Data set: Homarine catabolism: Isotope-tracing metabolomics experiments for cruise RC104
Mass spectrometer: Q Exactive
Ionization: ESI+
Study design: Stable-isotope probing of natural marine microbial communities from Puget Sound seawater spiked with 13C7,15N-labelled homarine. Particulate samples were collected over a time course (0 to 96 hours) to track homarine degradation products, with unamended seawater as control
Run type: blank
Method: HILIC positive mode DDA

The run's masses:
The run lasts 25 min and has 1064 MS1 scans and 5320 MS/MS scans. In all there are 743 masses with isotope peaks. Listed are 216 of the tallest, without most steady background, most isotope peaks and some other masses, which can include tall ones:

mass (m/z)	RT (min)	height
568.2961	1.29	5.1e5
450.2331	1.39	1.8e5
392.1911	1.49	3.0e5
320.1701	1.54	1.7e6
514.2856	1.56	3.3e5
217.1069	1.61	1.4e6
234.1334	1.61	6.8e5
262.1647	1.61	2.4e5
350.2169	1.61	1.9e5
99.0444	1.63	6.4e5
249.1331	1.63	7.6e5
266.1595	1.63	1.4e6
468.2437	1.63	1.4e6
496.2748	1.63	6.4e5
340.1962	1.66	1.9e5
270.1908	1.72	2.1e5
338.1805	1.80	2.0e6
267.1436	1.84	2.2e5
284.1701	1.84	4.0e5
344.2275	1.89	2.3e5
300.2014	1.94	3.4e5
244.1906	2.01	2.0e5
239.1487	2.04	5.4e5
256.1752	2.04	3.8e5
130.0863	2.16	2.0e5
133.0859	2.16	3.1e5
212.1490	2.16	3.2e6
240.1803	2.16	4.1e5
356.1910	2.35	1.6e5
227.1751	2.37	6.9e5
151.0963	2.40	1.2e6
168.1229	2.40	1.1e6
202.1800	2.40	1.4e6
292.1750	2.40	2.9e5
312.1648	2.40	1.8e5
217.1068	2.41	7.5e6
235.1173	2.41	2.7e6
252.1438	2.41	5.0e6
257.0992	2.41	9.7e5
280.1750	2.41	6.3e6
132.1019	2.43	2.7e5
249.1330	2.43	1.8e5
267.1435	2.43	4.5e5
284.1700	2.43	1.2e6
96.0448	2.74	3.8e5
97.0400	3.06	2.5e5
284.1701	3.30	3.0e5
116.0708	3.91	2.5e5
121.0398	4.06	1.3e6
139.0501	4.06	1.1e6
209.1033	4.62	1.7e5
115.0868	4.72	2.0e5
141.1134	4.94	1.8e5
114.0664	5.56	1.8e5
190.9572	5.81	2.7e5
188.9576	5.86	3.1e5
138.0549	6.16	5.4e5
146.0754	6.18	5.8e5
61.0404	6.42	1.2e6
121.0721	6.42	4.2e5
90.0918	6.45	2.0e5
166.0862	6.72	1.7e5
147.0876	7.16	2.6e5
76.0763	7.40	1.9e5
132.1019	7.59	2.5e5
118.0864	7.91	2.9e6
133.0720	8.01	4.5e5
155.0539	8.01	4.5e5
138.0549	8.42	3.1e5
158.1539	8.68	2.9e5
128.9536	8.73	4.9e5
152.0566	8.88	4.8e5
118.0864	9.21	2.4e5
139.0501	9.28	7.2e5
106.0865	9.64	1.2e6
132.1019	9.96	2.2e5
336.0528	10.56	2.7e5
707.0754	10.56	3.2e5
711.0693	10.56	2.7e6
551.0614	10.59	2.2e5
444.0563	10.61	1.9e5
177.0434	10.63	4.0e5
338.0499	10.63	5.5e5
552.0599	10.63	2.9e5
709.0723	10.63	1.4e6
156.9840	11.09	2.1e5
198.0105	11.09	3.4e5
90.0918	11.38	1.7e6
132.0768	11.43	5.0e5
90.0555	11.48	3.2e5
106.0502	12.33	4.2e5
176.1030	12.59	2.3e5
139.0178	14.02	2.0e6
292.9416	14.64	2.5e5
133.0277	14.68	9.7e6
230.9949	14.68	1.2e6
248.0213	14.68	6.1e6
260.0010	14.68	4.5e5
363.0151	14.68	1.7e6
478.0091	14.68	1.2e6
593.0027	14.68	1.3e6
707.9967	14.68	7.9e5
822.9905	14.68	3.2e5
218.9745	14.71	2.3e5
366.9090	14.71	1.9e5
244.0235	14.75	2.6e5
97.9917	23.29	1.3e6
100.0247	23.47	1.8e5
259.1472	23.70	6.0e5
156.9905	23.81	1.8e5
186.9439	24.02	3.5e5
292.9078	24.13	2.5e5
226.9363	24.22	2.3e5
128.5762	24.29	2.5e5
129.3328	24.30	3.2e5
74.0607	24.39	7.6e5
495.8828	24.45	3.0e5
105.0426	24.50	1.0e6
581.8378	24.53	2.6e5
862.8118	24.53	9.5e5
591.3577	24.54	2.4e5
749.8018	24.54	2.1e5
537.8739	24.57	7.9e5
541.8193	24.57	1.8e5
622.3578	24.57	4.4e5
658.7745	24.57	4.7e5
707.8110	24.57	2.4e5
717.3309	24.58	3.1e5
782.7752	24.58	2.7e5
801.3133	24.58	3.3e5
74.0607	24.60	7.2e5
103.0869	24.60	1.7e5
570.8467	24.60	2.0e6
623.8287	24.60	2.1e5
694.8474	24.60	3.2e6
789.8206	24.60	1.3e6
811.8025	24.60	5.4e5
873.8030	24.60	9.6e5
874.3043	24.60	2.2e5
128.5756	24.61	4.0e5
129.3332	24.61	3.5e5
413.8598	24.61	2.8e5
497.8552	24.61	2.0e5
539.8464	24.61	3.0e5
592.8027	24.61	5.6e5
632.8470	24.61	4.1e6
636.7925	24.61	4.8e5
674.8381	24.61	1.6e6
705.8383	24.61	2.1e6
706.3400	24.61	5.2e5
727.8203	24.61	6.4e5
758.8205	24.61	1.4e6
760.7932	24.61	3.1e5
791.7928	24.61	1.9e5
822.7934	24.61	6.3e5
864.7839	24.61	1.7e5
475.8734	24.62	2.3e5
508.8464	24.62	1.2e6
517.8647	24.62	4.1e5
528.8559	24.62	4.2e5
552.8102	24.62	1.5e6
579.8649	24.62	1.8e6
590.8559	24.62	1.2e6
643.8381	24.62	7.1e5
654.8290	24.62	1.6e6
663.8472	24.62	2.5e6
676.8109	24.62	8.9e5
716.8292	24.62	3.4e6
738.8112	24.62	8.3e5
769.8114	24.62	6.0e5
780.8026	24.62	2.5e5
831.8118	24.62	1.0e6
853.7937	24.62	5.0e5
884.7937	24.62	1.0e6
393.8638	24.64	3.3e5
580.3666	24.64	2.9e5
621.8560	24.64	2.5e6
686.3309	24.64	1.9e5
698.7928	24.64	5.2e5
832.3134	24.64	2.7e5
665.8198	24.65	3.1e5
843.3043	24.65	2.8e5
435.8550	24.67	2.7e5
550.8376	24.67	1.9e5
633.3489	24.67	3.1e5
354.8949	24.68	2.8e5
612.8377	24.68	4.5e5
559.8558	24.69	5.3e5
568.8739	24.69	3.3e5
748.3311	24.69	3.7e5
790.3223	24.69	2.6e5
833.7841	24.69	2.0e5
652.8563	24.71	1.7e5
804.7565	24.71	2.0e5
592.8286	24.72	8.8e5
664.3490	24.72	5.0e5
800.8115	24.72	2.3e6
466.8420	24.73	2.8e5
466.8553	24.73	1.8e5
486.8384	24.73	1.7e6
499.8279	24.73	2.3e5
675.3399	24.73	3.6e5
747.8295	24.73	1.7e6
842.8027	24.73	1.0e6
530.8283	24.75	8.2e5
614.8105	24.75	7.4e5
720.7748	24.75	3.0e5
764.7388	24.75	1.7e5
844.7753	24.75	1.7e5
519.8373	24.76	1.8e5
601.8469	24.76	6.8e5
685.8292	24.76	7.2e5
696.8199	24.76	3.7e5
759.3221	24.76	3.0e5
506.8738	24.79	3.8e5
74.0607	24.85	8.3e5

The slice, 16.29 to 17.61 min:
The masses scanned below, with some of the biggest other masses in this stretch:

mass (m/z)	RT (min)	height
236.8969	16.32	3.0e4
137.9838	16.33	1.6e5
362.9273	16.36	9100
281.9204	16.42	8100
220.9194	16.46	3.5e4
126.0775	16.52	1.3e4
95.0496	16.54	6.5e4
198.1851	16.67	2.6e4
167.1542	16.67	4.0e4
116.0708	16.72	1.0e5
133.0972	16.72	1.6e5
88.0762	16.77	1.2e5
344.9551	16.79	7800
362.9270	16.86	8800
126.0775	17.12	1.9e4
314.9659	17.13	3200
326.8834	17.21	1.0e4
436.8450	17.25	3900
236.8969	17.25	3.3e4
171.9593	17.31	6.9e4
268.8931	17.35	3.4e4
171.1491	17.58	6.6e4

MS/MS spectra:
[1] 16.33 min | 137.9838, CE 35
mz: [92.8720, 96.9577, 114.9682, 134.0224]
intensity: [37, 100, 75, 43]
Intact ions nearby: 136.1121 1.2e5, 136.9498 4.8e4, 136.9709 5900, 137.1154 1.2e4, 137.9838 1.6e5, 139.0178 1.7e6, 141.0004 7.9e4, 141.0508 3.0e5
Likely inorganic or metal-containing ion. (p = 0.65)

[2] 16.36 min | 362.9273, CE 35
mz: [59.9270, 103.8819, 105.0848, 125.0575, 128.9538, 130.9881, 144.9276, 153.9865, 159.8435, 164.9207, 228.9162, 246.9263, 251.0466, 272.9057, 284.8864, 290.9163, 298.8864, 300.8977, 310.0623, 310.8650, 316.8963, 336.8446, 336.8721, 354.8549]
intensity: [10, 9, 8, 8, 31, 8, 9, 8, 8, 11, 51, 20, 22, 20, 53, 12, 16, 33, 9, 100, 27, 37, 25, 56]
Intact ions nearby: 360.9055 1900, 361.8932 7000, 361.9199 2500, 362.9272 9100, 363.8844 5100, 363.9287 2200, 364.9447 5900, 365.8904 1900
Likely salt cluster ion. (p = 0.80)

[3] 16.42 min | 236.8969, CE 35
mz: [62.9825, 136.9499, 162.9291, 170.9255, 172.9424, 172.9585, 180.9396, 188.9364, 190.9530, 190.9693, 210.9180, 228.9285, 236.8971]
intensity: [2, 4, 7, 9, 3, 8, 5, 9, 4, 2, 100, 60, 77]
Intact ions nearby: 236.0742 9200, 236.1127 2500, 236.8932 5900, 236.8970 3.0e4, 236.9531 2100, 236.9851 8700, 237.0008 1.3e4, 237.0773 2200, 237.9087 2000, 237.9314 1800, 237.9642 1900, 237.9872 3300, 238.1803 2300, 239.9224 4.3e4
Likely inorganic or metal-containing ion. (p = 0.80) The spectrum may be mixed.

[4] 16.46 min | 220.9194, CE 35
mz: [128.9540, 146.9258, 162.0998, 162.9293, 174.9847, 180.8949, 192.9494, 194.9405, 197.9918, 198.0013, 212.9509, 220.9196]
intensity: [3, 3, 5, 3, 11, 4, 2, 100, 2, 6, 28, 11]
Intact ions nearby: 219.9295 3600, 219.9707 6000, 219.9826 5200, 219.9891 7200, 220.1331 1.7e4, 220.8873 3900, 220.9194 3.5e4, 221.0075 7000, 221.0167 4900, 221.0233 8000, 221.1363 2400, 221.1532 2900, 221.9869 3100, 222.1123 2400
Likely inorganic or metal-containing ion. (p = 0.80)

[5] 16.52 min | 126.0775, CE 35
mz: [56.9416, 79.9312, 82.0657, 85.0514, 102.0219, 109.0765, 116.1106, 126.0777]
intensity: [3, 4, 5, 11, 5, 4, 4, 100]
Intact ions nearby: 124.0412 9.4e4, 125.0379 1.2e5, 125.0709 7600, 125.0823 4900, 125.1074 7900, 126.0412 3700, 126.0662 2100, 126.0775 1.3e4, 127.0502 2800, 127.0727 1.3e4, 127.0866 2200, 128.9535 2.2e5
Ion formula probably C4H8N5+.

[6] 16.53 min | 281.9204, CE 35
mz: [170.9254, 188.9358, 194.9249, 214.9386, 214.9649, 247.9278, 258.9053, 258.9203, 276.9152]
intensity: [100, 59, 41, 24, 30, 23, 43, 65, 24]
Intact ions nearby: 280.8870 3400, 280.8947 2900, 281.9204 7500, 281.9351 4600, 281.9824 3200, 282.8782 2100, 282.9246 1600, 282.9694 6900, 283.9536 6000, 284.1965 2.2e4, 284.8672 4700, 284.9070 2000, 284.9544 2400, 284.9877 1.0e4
Likely inorganic or metal-containing ion. (p = 0.80) The spectrum may be mixed.

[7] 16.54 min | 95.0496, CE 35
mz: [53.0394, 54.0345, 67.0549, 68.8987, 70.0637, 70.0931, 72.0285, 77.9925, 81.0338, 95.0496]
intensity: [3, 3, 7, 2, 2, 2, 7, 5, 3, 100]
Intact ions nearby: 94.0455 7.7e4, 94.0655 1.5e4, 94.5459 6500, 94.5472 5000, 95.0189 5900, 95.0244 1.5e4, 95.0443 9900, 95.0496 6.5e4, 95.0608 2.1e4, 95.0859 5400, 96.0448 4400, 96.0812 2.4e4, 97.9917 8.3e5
Mass differences fit CO to 67.0549, C2H2O to 53.0394. Low-mass fragments fit 81.0338 C5H5O+, 67.0549 C5H7+. Formula: undetermined. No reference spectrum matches.

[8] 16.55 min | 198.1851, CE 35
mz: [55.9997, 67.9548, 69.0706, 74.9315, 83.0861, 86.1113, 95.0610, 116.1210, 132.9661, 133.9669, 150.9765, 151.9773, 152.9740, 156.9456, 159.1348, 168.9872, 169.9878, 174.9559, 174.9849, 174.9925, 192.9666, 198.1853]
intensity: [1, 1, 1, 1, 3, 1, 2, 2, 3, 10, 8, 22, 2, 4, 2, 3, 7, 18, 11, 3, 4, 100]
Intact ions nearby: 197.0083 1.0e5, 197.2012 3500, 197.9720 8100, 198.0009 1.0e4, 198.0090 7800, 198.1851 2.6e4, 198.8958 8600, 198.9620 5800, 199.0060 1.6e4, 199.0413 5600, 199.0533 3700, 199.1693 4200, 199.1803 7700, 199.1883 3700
Likely inorganic or metal-containing ion. (p = 0.80) The spectrum may be mixed.

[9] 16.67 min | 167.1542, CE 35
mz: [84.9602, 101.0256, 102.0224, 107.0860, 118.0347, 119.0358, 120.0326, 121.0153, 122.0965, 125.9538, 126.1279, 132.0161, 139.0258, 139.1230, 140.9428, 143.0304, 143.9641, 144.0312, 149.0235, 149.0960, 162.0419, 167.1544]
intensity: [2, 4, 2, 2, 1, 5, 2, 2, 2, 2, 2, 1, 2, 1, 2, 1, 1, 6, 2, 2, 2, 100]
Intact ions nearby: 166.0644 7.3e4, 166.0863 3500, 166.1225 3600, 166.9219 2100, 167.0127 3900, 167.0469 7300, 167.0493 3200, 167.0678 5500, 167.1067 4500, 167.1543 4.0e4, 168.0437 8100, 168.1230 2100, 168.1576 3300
Ion formula probably C10H19N2+. The call may need more than this one scan.

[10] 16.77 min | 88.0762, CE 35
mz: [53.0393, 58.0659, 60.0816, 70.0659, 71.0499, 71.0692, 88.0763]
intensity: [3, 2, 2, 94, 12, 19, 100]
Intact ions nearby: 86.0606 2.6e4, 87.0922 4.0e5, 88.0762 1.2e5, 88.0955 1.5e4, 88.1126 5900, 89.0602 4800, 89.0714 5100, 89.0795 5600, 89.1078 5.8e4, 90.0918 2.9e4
Mass differences fit NH3 to 71.0499, H2O to 70.0659. Formula: undetermined. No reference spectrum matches.

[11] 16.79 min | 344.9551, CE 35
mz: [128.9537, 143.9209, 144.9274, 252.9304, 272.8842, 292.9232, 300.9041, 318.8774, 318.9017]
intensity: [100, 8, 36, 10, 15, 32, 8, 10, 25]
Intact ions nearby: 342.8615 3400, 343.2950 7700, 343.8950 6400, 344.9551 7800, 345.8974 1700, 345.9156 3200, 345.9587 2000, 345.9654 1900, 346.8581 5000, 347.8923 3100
Likely inorganic or metal-containing ion. (p = 0.80)

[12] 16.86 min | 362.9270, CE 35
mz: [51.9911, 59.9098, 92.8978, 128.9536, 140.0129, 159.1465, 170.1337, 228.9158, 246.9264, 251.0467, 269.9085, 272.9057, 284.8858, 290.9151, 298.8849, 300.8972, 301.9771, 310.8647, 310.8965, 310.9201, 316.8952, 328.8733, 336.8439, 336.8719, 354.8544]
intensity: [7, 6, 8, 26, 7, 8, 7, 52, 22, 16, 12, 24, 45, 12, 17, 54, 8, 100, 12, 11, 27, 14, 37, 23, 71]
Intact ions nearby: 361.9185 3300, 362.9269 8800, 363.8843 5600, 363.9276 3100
Likely salt cluster ion. (p = 0.80)

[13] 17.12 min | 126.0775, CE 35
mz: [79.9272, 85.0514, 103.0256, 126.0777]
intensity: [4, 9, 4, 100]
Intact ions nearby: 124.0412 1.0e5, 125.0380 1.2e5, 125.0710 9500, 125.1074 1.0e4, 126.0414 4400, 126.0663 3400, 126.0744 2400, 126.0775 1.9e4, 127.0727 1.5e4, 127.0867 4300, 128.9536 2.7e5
Composition C4H8N5+; not identified further. (p = 0.99)

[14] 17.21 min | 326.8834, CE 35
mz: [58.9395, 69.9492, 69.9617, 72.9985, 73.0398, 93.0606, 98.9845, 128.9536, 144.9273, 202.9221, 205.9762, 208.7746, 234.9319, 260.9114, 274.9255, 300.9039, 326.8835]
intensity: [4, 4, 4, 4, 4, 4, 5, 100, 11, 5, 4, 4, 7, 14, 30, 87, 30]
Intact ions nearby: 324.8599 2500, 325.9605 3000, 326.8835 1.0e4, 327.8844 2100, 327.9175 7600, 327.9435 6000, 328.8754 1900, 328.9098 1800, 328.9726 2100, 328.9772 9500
Likely inorganic or metal-containing ion. (p = 0.80)

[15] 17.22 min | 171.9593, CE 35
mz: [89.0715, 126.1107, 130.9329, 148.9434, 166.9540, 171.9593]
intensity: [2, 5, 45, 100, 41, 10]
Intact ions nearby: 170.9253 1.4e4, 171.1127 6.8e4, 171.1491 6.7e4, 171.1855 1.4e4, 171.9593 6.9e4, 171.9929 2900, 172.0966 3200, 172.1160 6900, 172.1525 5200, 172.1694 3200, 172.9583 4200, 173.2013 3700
Likely inorganic or metal-containing ion. (p = 0.80)

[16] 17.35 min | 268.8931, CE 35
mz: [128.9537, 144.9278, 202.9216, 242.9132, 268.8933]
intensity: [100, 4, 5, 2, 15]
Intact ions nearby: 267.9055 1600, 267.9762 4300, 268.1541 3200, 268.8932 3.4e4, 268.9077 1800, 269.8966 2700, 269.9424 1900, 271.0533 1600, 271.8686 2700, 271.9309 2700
Likely inorganic or metal-containing ion. (p = 0.80)

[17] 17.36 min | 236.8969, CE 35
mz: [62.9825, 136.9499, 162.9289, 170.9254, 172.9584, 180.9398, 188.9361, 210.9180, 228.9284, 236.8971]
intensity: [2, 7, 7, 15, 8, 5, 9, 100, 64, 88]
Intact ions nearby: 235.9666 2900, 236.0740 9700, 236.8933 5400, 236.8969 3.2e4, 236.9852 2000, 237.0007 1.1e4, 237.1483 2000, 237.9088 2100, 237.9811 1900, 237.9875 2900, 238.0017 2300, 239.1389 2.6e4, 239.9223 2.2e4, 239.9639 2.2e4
Likely inorganic or metal-containing ion. (p = 0.80)

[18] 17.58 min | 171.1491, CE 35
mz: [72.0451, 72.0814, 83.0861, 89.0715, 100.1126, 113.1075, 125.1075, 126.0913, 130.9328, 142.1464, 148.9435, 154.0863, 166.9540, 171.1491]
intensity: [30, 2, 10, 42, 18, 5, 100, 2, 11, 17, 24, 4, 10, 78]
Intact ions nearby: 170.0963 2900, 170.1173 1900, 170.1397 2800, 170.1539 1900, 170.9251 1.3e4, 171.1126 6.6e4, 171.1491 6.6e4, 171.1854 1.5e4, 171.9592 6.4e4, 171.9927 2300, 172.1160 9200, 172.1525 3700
Likely formula C9H18N2O ([M+H]+, ion C9H19N2O+). (p = 0.96).
Peak assignments: 72.0451 C3H6NO+ loss of C6H13N; 83.0861 C6H11+ loss of C3H8N2O; 89.0715 C3H9N2O+ loss of C6H10; 100.1126 C6H14N+ loss of C3H5NO; 113.1075 C6H13N2+ loss of C3H6O; 125.1075 C7H13N2+ loss of C2H6O; 171.1491 precursor
Structure candidates for C9H18N2O [M+H]+, most likely first: 0.16 3-Cyclohexyl-1,1-dimethylurea, CN(C)C(=O)NC1CCCCC1; 0.84 something else

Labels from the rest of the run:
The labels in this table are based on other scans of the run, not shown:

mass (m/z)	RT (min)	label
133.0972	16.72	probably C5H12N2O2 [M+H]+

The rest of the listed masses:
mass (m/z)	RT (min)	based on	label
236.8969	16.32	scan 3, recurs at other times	probably an inorganic or metal-containing ion (perhaps background, or a peak's tail)
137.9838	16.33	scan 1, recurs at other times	probably an inorganic or metal-containing ion (perhaps background, or a peak's tail)
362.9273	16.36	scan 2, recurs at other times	probably a salt cluster ion (perhaps background, or a peak's tail)
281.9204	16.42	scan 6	probably an inorganic or metal-containing ion
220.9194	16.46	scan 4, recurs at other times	probably an inorganic or metal-containing ion (perhaps background, or a peak's tail)
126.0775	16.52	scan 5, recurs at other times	tentatively C4H8N5+ (perhaps background, or a peak's tail)
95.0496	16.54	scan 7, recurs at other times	unlabelled (perhaps background, or a peak's tail)
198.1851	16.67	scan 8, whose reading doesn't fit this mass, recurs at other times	unlabelled (perhaps background, or a peak's tail)
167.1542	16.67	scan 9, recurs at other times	tentatively C10H19N2+ (perhaps background, or a peak's tail)
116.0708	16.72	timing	probably [M+H-NH3]+ of the molecule that gives 133.0972 (C5H12N2O2)
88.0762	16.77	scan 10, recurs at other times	unlabelled (perhaps background, or a peak's tail)
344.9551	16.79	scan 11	probably an inorganic or metal-containing ion
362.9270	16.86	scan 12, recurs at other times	probably a salt cluster ion (perhaps background, or a peak's tail)
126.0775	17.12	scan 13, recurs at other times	C4H8N5+ (perhaps background, or a peak's tail)
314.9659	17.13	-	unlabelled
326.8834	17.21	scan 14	probably an inorganic or metal-containing ion
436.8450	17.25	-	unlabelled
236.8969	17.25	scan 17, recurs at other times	probably an inorganic or metal-containing ion (perhaps background, or a peak's tail)
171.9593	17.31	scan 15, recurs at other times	probably an inorganic or metal-containing ion (perhaps background, or a peak's tail)
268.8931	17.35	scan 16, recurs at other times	probably an inorganic or metal-containing ion (perhaps background, or a peak's tail)
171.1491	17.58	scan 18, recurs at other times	probably C9H18N2O [M+H]+ (perhaps background, or a peak's tail)

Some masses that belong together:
- At 16.72 min, 2 masses probably come from one molecule, C5H12N2O2: 133.0972 [M+H]+ and 116.0708 [M+H-NH3]+.